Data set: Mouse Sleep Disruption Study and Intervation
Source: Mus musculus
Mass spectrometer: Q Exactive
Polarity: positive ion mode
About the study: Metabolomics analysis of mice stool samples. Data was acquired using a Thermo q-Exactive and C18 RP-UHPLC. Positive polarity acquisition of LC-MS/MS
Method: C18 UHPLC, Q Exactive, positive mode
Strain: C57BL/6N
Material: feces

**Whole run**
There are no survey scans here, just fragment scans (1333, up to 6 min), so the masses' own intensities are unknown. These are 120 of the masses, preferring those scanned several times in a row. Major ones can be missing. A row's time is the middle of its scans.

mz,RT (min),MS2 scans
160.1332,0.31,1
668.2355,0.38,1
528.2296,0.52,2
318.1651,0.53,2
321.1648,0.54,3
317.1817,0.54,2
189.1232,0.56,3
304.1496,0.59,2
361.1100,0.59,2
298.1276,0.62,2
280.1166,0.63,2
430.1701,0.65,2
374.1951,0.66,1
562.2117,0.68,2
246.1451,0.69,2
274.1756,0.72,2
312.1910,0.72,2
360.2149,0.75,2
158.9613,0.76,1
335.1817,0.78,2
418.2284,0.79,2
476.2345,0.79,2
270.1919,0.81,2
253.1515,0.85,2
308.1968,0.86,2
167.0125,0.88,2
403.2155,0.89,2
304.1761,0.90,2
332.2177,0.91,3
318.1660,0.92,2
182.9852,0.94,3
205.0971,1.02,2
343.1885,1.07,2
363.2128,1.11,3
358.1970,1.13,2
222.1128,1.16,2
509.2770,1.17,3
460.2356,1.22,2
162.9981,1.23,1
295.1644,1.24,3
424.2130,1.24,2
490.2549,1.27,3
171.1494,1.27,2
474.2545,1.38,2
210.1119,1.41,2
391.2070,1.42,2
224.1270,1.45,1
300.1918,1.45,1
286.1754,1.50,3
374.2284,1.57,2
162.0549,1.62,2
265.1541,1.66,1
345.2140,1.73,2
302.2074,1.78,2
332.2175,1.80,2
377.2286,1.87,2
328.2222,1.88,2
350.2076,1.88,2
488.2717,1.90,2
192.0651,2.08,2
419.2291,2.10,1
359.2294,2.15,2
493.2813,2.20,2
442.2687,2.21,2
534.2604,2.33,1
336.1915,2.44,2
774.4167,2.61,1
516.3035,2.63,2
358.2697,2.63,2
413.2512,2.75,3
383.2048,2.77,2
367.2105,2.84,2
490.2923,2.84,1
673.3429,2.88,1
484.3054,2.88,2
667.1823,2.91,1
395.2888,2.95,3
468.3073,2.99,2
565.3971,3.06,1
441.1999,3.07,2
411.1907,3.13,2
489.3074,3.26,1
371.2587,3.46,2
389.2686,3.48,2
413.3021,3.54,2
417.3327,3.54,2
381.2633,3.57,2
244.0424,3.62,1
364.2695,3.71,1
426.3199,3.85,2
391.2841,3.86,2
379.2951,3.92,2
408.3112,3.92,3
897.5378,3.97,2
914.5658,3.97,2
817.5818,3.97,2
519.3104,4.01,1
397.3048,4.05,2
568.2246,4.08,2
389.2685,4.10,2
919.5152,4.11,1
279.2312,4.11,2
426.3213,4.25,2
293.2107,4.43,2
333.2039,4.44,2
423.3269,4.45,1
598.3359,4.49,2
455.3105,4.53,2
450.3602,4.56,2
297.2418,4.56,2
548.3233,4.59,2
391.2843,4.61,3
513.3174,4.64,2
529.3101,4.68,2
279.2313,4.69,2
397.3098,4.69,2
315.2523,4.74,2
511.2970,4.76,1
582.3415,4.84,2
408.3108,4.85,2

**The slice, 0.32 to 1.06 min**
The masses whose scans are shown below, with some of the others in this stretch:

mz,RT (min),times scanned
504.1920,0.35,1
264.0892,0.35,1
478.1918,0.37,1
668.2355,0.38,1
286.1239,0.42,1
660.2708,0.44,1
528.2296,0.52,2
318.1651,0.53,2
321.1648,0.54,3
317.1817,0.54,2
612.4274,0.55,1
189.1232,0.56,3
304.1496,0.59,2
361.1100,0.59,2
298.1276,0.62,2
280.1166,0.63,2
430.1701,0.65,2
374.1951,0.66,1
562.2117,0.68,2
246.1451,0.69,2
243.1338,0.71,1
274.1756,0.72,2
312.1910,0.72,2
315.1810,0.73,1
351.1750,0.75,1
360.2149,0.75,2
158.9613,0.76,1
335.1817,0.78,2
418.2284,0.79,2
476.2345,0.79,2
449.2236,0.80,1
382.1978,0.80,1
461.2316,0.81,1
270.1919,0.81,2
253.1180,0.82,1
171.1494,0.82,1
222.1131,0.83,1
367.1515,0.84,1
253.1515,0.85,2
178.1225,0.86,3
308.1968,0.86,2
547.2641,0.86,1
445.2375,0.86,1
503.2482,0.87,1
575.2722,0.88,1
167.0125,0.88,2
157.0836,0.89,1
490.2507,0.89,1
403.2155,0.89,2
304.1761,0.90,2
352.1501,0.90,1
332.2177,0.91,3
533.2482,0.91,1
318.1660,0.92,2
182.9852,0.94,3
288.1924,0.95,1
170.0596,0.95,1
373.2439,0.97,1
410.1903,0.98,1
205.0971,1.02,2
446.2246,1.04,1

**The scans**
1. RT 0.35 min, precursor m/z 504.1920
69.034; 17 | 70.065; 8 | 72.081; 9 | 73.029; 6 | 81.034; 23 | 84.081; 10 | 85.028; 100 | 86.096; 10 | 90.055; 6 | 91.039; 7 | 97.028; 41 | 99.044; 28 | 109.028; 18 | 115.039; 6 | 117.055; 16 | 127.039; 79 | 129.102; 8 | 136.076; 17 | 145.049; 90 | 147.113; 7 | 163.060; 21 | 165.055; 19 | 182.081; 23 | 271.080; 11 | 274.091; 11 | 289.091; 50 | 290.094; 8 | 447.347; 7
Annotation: Ion formula C18H34NO15+; adduct and structure open. Confidence 1.00. Likely class: Organooxygen compounds.
Peak assignments:
  274.091 C11H16NO7+
  271.080 C12H15O7+
  182.081 C9H12NO3+
  165.055 C9H9O3+
  163.060 C6H11O5+
  145.049 C6H9O4+
  127.039 C6H7O3+
  117.055 C5H9O3+
  115.039 C5H7O3+
  109.028 C6H5O2+
  99.044 C5H7O2+
  97.028 C5H5O2+
  91.039 C3H7O3+
  85.028 C4H5O2+
  81.034 C5H5O+
  73.029 C3H5O2+
  69.034 C4H5O+

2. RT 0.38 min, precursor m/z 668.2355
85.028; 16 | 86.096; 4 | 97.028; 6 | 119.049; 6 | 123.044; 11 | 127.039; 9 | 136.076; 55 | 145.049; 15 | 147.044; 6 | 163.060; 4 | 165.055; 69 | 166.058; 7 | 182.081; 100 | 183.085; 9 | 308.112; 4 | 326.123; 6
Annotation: Ion formula C27H42NO18+; adduct and structure open. Confidence 0.96. Likely class: Carboxylic acids and derivatives.
Peak assignments:
  326.123 C15H20NO7+
  182.081 C9H12NO3+
  165.055 C9H9O3+
  147.044 C9H7O2+
  145.049 C6H9O4+
  136.076 C8H10NO+
  127.039 C6H7O3+
  123.044 C7H7O2+
  119.049 C8H7O+
  97.028 C5H5O2+
  85.028 C4H5O2+

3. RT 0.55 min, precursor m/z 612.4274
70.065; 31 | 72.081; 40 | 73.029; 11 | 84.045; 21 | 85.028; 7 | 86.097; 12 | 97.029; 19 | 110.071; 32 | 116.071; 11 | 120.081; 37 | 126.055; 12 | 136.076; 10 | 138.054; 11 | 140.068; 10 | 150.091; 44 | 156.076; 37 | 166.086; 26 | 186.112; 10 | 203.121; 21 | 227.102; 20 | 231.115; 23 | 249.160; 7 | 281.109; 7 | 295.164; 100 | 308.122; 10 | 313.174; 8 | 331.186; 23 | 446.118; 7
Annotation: By mass alone: 156.076 C6H10N3O2+, 136.076 C8H10NO+, 126.055 C6H8NO2+, 116.071 C5H10NO2+, 110.071 C5H8N3+, 97.029 C5H5O2+, 86.097 C5H12N+, 85.028 C4H5O2+, 84.045 C4H6NO+, 73.029 C3H5O2+, 72.081 C4H10N+, 70.065 C4H8N+. Possible markers: 110.071 (histidine immonium), 84.045 (glutamate or glutamine fragment), 70.065 (proline immonium).

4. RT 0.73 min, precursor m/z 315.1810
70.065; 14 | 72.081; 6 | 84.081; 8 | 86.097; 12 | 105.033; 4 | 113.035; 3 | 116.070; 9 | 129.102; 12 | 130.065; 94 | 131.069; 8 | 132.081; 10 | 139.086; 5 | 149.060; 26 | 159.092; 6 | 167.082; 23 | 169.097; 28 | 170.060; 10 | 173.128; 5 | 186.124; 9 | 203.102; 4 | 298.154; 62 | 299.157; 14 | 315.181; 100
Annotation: C17H23N4O2+; most likely C17H22N4O2 as [M+H]+. No structure assigned. Confidence 0.74.
Peak assignments:
  315.181 precursor
  298.154 C17H20N3O2+ (NH3 lost)
  186.124 C8H16N3O2+
  173.128 C8H17N2O2+
  170.060 C11H8NO+
  169.097 C8H13N2O2+
  167.082 C8H11N2O2+
  159.092 C10H11N2+
  149.060 C9H9O2+
  139.086 C7H11N2O+
  132.081 C9H10N+
  130.065 C9H8N+
  129.102 C6H13N2O+
  116.070 C5H10NO2+
  105.033 C7H5O+
  86.097 C5H12N+
  84.081 C5H10N+
  72.081 C4H10N+
  70.065 C4H8N+

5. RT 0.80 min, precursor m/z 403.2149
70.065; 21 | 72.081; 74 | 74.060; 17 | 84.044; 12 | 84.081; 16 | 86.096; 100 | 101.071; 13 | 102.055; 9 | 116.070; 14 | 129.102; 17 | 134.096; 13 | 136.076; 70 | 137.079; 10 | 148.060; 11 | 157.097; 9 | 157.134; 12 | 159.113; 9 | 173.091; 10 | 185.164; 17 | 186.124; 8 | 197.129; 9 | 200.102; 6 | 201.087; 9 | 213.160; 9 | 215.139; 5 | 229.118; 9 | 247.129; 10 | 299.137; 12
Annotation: By mass alone: 173.091 C7H13N2O3+, 134.096 C9H12N+, 129.102 C6H13N2O+, 116.070 C5H10NO2+, 102.055 C4H8NO2+, 101.071 C4H9N2O+, 86.096 C5H12N+, 84.081 C5H10N+, 84.044 C4H6NO+, 74.060 C3H8NO+, 72.081 C4H10N+, 70.065 C4H8N+. Possible markers: 86.096 (leucine or isoleucine immonium), 84.081 (lysine or pipecolate immonium), 70.065 (proline immonium).

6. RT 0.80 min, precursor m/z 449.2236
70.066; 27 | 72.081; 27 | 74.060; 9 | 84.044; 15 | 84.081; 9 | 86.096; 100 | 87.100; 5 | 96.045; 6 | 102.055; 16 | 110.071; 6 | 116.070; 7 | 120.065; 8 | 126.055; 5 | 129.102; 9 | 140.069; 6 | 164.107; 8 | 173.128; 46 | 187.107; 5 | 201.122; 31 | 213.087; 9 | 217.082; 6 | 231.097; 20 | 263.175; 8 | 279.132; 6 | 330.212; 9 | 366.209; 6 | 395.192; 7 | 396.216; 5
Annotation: Best ion formula, uncertain: C18H33N4O9+. Confidence 0.59.
Peak assignments:
  395.192 C18H27N4O6+ (3 H2O lost)
  263.175 C15H23N2O2+
  231.097 C9H15N2O5+
  217.082 C8H13N2O5+
  213.087 C9H13N2O4+
  201.122 C9H17N2O3+
  187.107 C8H15N2O3+
  173.128 C8H17N2O2+
  164.107 C10H14NO+
  129.102 C6H13N2O+
  126.055 C6H8NO2+
  116.070 C5H10NO2+
  110.071 C5H8N3+
  102.055 C4H8NO2+
  96.045 C5H6NO+
  86.096 C5H12N+
  84.081 C5H10N+
  84.044 C4H6NO+
  74.060 C3H8NO+
  72.081 C4H10N+
  70.066 C4H8N+

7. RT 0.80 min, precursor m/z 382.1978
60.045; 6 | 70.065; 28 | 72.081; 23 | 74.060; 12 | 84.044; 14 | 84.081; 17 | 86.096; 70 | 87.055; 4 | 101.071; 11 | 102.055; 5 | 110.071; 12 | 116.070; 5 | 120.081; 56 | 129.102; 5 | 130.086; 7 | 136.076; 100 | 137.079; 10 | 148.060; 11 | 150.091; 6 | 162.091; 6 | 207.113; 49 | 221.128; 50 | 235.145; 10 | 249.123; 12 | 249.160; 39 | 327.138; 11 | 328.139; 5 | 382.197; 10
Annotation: Tentatively Tyr-Leu-Ser, CC(C)CC(NC(=O)C(N)Cc1ccc(O)cc1)C(=O)NC(CO)C(=O)O or a related isomer (C18H27N3O6, [M+H]+). Confidence 0.52. Likely class: Polypeptides.
Peak assignments:
  382.197 precursor
  249.160 C14H21N2O2+
  249.123 C13H17N2O3+
  235.145 C13H19N2O2+
  221.128 C12H17N2O2+
  207.113 C11H15N2O2+
  162.091 C10H12NO+
  150.091 C9H12NO+
  148.060 C5H10NO4+
  136.076 C8H10NO+
  130.086 C6H12NO2+
  129.102 C6H13N2O+
  116.070 C5H10NO2+
  110.071 C5H8N3+
  102.055 C4H8NO2+
  101.071 C4H9N2O+
  87.055 C3H7N2O+
  86.096 C5H12N+
  84.081 C5H10N+
  84.044 C4H6NO+
  74.060 C3H8NO+
  72.081 C4H10N+
  70.065 C4H8N+
  60.045 C2H6NO+

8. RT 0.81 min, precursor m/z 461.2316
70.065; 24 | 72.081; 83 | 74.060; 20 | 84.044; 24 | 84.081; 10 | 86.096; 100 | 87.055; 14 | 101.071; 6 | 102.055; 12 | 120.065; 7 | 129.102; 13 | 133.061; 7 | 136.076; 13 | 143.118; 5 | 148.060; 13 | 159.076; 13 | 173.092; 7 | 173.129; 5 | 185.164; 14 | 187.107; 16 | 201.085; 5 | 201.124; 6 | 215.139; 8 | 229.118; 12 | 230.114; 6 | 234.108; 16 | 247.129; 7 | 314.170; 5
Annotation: By mass alone: 173.092 C7H13N2O3+, 159.076 C6H11N2O3+, 102.055 C4H8NO2+, 101.071 C4H9N2O+, 87.055 C3H7N2O+, 86.096 C5H12N+, 84.081 C5H10N+, 84.044 C4H6NO+, 74.060 C3H8NO+, 72.081 C4H10N+, 70.065 C4H8N+. Possible markers: 86.096 (leucine or isoleucine immonium), 84.044 (glutamate or glutamine fragment), 70.065 (proline immonium). Tentative formulas, best first: C21H37N2O7S+ 0.11.

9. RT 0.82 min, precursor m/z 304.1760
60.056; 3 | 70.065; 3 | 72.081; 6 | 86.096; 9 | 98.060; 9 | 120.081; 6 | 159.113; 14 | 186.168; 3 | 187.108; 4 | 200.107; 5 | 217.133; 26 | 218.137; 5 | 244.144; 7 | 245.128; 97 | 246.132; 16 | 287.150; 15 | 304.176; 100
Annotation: [M+H]+ of C15H21N5O2; probably N=C(N)NCCCC1NC(=O)C(Cc2ccccc2)NC1=O or a near isomer. Confidence 0.76. Likely class: Carboxylic acids and derivatives.
Peak assignments:
  304.176 precursor
  287.150 C15H19N4O2+ (NH3 lost)
  245.128 C14H17N2O2+ (CH5N3 lost)
  244.144 C14H18N3O+ (CH4N2O lost)
  217.133 C13H17N2O+ (C2H5N3O lost)
  200.107 C13H14NO+
  159.113 C7H15N2O2+
  98.060 C5H8NO+
  86.096 C5H12N+
  72.081 C4H10N+

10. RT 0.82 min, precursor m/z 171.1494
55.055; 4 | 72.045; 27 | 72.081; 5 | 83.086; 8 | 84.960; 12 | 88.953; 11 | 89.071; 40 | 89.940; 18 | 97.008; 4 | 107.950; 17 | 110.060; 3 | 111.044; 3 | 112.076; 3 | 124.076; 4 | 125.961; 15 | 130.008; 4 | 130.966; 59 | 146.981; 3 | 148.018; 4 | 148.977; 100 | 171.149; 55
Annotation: Best ion formula, uncertain: C9H19N2O+. Much of the strong signal is not assigned to this ion.

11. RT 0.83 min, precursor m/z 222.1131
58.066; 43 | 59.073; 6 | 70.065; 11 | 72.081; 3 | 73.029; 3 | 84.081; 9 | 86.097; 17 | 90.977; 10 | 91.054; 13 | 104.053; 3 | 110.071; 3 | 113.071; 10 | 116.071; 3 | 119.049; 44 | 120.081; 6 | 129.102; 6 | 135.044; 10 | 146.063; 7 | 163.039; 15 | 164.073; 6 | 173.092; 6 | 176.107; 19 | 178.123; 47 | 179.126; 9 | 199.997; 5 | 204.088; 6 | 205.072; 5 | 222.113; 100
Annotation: C12H16NO3+; most likely C12H15NO3 as [M+H]+. No structure assigned. Confidence 0.74.
Peak assignments:
  222.113 precursor
  178.123 C11H16NO+ (CO2 lost)
  176.107 C11H14NO+ (CH2O2 lost)
  163.039 C9H7O3+ (C3H9N lost)
  135.044 C8H7O2+ (C4H9NO lost)
  119.049 C8H7O+
  116.071 C5H10NO2+
  91.054 C7H7+
  86.097 C5H12N+
  84.081 C5H10N+
  73.029 C3H5O2+
  72.081 C4H10N+
  70.065 C4H8N+
  58.066 C3H8N+

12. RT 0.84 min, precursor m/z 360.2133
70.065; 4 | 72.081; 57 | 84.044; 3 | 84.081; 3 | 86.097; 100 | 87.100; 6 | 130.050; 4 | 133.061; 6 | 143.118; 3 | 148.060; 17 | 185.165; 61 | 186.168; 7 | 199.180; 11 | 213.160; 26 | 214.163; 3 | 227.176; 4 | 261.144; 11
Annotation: Tentatively Leu-Val-Glu, CC(C)CC(N)C(=O)NC(C(=O)NC(CCC(=O)O)C(=O)O)C(C)C or a related isomer (C16H29N3O6, [M+H]+). Confidence 0.51. Likely class: Polypeptides.
Peak assignments:
  261.144 C11H21N2O5+ (C5H9NO lost)
  227.176 C12H23N2O2+
  213.160 C11H21N2O2+
  199.180 C11H23N2O+
  185.165 C10H21N2O+
  148.060 C5H10NO4+
  133.061 C4H9N2O3+
  130.050 C5H8NO3+
  86.097 C5H12N+
  72.081 C4H10N+
Ranked candidates for C16H29N3O6 [M+H]+:
  Leu-Val-Glu, CC(C)CC(N)C(=O)NC(C(=O)NC(CCC(=O)O)C(=O)O)C(C)C 0.08
  Val-Leu-Glu, CC(C)CC(NC(=O)C(N)C(C)C)C(=O)NC(CCC(=O)O)C(=O)O 0.06
  not listed 0.86

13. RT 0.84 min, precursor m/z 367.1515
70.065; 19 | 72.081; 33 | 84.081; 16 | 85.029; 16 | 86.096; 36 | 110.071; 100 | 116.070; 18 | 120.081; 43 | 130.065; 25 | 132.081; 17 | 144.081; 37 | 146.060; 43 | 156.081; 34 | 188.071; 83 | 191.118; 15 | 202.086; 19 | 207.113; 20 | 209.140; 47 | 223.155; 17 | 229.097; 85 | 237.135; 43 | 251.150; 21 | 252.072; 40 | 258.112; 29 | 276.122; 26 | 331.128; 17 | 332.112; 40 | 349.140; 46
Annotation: Best ion formula, uncertain: C17H23N2O7+. This scan alone may not settle the call. Confidence 0.73.
Peak assignments:
  349.140 C17H21N2O6+ (H2O lost)
  332.112 C17H18NO6+ (H2O + NH3 lost)
  331.128 C17H19N2O5+ (2 H2O lost)
  276.122 C15H18NO4+ (C2H5NO3 lost)
  258.112 C15H16NO3+
  237.135 C13H19NO3+•
  229.097 C13H13N2O2+
  207.113 C11H15N2O2+
  202.086 C12H12NO2+
  191.118 C11H15N2O+
  188.071 C11H10NO2+
  156.081 C11H10N+
  146.060 C9H8NO+
  144.081 C10H10N+
  132.081 C9H10N+
  130.065 C9H8N+
  116.070 C5H10NO2+
  86.096 C5H12N+
  85.029 C4H5O2+
  84.081 C5H10N+
  72.081 C4H10N+
  70.065 C4H8N+
Ranked candidates for C17H22N2O7 [M+H]+:
  1-beta-D-Glucopyranosyl-L-tryptophan, NC(Cc1cn(C2OC(CO)C(O)C(O)C2O)c2ccccc12)C(=O)O 0.06
  Tryptophan 2-C-mannoside, NC(Cc1c(C2OC(CO)C(O)C(O)C2O)[nH]c2ccccc12)C(=O)O 0.04
  not listed 0.90

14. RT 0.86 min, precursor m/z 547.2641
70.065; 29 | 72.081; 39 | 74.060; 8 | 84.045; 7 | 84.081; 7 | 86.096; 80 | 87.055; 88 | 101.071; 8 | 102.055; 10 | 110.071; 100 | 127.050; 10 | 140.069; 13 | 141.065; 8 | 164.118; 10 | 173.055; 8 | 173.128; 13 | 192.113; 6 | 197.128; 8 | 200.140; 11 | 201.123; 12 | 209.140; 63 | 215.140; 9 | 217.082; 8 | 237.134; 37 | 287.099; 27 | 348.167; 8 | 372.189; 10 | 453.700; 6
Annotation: By mass alone: 173.055 C6H9N2O4+, 164.118 C9H14N3+, 141.065 C6H9N2O2+, 127.050 C5H7N2O2+, 110.071 C5H8N3+, 102.055 C4H8NO2+, 101.071 C4H9N2O+, 87.055 C3H7N2O+, 86.096 C5H12N+, 84.081 C5H10N+, 84.045 C4H6NO+, 74.060 C3H8NO+, 72.081 C4H10N+, 70.065 C4H8N+. Possible markers: 110.071 (histidine immonium), 86.096 (leucine or isoleucine immonium), 70.065 (proline immonium).

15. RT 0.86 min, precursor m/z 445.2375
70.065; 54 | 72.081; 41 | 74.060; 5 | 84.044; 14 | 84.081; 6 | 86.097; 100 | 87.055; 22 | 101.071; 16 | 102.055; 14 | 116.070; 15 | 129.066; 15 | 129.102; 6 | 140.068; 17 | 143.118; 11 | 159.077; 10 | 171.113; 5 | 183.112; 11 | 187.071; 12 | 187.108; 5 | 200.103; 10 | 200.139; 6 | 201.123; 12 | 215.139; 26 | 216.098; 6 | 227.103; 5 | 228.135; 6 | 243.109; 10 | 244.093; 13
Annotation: By mass alone: 159.077 C6H11N2O3+, 129.066 C5H9N2O2+, 116.070 C5H10NO2+, 102.055 C4H8NO2+, 101.071 C4H9N2O+, 87.055 C3H7N2O+, 86.097 C5H12N+, 84.081 C5H10N+, 84.044 C4H6NO+, 72.081 C4H10N+, 70.065 C4H8N+. Possible markers: 86.097 (leucine or isoleucine immonium), 70.065 (proline immonium).

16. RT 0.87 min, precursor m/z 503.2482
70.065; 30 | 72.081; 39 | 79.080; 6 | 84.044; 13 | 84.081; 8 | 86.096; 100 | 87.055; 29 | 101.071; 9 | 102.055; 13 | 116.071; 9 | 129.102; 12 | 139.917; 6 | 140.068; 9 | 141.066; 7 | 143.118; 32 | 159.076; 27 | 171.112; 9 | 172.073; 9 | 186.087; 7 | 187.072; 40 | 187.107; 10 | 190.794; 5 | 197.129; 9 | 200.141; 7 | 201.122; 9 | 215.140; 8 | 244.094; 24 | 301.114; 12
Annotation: Best ion formula, uncertain: C20H35N6O9+. This scan alone may not settle the call. Confidence 0.73.
Peak assignments:
  301.114 C11H17N4O6+
  244.094 C9H14N3O5+
  215.140 C10H19N2O3+
  197.129 C10H17N2O2+
  187.107 C8H15N2O3+
  186.087 C7H12N3O3+
  171.112 C8H15N2O2+
  159.076 C6H11N2O3+
  143.118 C7H15N2O+
  141.066 C6H9N2O2+
  129.102 C6H13N2O+
  116.071 C5H10NO2+
  102.055 C4H8NO2+
  101.071 C4H9N2O+
  87.055 C3H7N2O+
  86.096 C5H12N+
  84.081 C5H10N+
  84.044 C4H6NO+
  72.081 C4H10N+
  70.065 C4H8N+

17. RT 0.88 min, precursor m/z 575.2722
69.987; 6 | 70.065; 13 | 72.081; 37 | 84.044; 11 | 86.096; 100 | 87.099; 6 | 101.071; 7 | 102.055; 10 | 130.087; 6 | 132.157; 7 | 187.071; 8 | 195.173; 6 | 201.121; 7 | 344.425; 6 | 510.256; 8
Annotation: By mass alone: 130.087 C6H12NO2+, 102.055 C4H8NO2+, 101.071 C4H9N2O+, 86.096 C5H12N+, 84.044 C4H6NO+, 72.081 C4H10N+, 70.065 C4H8N+. Possible markers: 86.096 (leucine or isoleucine immonium). Tentative formulas, best first: C31H40N2NaO7+ 0.17.

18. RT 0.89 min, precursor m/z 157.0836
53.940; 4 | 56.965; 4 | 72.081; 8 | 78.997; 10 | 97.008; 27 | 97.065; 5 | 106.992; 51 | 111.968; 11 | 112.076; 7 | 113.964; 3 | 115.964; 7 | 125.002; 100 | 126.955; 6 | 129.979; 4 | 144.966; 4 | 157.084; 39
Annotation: Best ion formula, uncertain: C6H14NaO3+. This scan alone may not settle the call. Much of the strong signal is not assigned to this ion.

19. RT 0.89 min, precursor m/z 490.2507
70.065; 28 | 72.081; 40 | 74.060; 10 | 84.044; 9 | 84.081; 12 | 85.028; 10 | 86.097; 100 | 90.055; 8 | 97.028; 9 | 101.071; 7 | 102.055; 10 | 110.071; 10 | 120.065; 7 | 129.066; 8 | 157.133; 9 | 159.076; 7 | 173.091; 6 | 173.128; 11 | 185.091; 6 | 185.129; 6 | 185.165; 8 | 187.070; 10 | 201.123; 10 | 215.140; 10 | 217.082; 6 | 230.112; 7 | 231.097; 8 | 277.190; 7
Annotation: C20H36N5O9+; most likely C20H35N5O9 as [M+H]+. No structure assigned. This scan alone may not settle the call. Confidence 0.89.
Peak assignments:
  277.190 C16H25N2O2+
  231.097 C9H15N2O5+
  217.082 C8H13N2O5+
  215.140 C10H19N2O3+
  201.123 C9H17N2O3+
  185.165 C10H21N2O+
  185.129 C9H17N2O2+
  173.128 C8H17N2O2+
  173.091 C7H13N2O3+
  159.076 C6H11N2O3+
  157.133 C8H17N2O+
  129.066 C5H9N2O2+
  110.071 C5H8N3+
  102.055 C4H8NO2+
  101.071 C4H9N2O+
  97.028 C5H5O2+
  90.055 C3H8NO2+
  86.097 C5H12N+
  85.028 C4H5O2+
  84.081 C5H10N+
  84.044 C4H6NO+
  74.060 C3H8NO+
  72.081 C4H10N+
  70.065 C4H8N+

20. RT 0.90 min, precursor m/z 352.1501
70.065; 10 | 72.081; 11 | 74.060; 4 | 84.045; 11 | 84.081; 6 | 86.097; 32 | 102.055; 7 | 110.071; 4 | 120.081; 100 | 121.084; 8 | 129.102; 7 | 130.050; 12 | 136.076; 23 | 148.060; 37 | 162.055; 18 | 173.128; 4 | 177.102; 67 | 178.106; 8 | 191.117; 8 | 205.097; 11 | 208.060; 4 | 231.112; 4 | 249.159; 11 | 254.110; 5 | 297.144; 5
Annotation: C16H22N3O6+; most likely C16H21N3O6 as [M+H]+. No structure assigned. Confidence 0.98.
Peak assignments:
  297.144 C14H21N2O5+ (C2HNO lost)
  249.159 C14H21N2O2+
  231.112 C13H15N2O2+
  205.097 C11H13N2O2+
  191.117 C11H15N2O+
  177.102 C10H13N2O+
  162.055 C9H8NO2+
  148.060 C5H10NO4+
  136.076 C8H10NO+
  130.050 C5H8NO3+
  129.102 C6H13N2O+
  102.055 C4H8NO2+
  86.097 C5H12N+
  84.081 C5H10N+
  84.045 C4H6NO+
  72.081 C4H10N+
  70.065 C4H8N+
Ranked candidates for C16H21N3O6 [M+H]+:
  Gly-Phe-Glu, NCC(=O)NC(Cc1ccccc1)C(=O)NC(CCC(=O)O)C(=O)O 0.06
  Phe-Gly-Glu, NC(Cc1ccccc1)C(=O)NCC(=O)NC(CCC(=O)O)C(=O)O 0.05
  not listed 0.89

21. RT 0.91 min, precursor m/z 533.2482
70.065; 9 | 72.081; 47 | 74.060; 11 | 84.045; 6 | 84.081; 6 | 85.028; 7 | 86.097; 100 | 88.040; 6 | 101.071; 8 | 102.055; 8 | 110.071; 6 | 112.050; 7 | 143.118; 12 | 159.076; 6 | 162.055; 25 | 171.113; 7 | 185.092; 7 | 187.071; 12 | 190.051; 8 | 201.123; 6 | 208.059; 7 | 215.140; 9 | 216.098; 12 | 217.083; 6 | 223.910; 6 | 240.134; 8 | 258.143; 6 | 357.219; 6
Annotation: By mass alone: 159.076 C6H11N2O3+, 143.118 C7H15N2O+, 112.050 C4H6N3O+, 102.055 C4H8NO2+, 101.071 C4H9N2O+, 88.040 C3H6NO2+, 86.097 C5H12N+, 85.028 C4H5O2+, 84.081 C5H10N+, 84.045 C4H6NO+, 74.060 C3H8NO+, 72.081 C4H10N+, 70.065 C4H8N+. Possible markers: 86.097 (leucine or isoleucine immonium).

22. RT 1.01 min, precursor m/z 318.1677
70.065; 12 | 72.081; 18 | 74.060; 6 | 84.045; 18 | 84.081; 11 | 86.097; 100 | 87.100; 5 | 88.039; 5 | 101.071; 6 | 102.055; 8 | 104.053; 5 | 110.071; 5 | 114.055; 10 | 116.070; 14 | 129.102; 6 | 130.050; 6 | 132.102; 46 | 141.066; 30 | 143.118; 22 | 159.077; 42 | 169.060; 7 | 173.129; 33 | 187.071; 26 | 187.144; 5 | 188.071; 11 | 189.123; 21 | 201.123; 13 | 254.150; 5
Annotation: C13H24N3O6+; most likely C13H23N3O6 as [M+H]+. No structure assigned. This scan alone may not settle the call. Confidence 0.74.
Peak assignments:
  254.150 C12H20N3O3+ (CH2O2 + H2O lost)
  201.123 C9H17N2O3+
  189.123 C8H17N2O3+
  188.071 C11H10NO2+
  187.144 C9H19N2O2+
  187.071 C7H11N2O4+
  173.129 C8H17N2O2+
  169.060 C7H9N2O3+
  159.077 C6H11N2O3+
  143.118 C7H15N2O+
  141.066 C6H9N2O2+
  132.102 C6H14NO2+
  130.050 C5H8NO3+
  129.102 C6H13N2O+
  116.070 C5H10NO2+
  114.055 C5H8NO2+
  110.071 C5H8N3+
  102.055 C4H8NO2+
  101.071 C4H9N2O+
  88.039 C3H6NO2+
  86.097 C5H12N+
  84.081 C5H10N+
  84.045 C4H6NO+
  74.060 C3H8NO+
  72.081 C4H10N+
  70.065 C4H8N+

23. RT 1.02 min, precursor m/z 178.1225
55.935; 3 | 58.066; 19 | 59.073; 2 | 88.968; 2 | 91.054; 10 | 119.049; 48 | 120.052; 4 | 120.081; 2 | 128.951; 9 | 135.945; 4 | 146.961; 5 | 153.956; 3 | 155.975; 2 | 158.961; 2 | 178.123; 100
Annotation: Tentatively trimethyl(phenacyl)azanium, C[N+](C)(C)CC(=O)c1ccccc1 or a related isomer (C11H16NO, [M]+). Confidence 0.51.
Peak assignments:
  178.123 precursor
  119.049 C8H7O+ (C3H9N lost)
  91.054 C7H7+ (C4H9NO lost)
  58.066 C3H8N+
Ranked candidates for C11H16NO [M]+:
  trimethyl(phenacyl)azanium, C[N+](C)(C)CC(=O)c1ccccc1 0.44
  not listed 0.56

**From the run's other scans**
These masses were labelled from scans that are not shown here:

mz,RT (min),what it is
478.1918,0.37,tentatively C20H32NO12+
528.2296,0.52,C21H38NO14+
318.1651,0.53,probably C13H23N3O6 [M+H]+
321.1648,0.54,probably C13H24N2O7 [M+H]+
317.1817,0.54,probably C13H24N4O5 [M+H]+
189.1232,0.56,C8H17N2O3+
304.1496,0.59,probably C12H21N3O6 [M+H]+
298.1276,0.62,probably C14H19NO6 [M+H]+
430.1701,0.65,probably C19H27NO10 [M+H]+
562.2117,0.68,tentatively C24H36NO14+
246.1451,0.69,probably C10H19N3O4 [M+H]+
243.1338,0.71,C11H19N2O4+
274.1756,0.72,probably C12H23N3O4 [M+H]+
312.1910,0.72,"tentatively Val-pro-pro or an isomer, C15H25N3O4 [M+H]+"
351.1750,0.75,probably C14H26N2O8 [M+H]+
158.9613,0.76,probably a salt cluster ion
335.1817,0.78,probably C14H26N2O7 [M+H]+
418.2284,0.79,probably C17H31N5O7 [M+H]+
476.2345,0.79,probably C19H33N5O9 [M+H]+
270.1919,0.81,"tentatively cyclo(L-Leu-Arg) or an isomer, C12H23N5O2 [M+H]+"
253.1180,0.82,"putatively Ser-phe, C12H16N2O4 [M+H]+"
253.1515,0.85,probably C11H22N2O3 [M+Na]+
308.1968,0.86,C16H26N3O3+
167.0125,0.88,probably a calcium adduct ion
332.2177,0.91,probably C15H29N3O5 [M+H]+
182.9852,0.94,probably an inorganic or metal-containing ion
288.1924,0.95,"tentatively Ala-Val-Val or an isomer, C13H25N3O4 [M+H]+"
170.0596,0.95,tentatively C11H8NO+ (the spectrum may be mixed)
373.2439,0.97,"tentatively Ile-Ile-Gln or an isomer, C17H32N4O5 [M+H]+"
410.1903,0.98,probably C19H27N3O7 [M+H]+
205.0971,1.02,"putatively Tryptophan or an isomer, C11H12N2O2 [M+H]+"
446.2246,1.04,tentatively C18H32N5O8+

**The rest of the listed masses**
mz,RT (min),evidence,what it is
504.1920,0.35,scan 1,C18H34NO15+
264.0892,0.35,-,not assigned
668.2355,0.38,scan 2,C27H42NO18+
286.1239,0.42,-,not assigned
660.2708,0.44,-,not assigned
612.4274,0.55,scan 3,not assigned
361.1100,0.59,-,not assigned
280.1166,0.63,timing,probably [M+H-H2O]+ of the molecule that gives 298.1276 (C14H19NO6)
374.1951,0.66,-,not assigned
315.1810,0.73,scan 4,probably C17H22N4O2 [M+H]+
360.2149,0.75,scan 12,"tentatively Leu-Val-Glu or an isomer, C16H29N3O6 [M+H]+"
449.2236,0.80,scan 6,tentatively C18H33N4O9+
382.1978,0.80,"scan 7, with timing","tentatively Tyr-Leu-Ser or an isomer, C18H27N3O6 [M+H]+, though it may just be [M+Na]+ of the molecule that gives 360.2149 (tentatively Leu-Val-Glu or an isomer)"
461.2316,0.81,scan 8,not assigned
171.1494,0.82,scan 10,tentatively C9H19N2O+ (the spectrum may be mixed)
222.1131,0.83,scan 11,probably C12H15NO3 [M+H]+
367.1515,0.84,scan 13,tentatively C17H23N2O7+
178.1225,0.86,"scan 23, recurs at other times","tentatively trimethyl(phenacyl)azanium or an isomer, C11H16NO [M]+ (perhaps background, or a peak's tail)"
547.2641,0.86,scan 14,not assigned
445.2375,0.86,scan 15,not assigned
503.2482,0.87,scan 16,tentatively C20H35N6O9+
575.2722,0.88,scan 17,not assigned
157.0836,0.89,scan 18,tentatively C6H14NaO3+ (the spectrum may be mixed)
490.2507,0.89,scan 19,probably C20H35N5O9 [M+H]+
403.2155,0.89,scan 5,not assigned
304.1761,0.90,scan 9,"likely N=C(N)NCCCC1NC(=O)C(Cc2ccccc2)NC1=O or an isomer, C15H21N5O2 [M+H]+"
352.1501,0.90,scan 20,probably C16H21N3O6 [M+H]+
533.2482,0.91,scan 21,not assigned
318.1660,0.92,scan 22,probably C13H23N3O6 [M+H]+

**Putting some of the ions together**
- At 0.62 min, 2 masses probably come from one molecule, C14H19NO6: 298.1276 [M+H]+ and 280.1166 [M+H-H2O]+.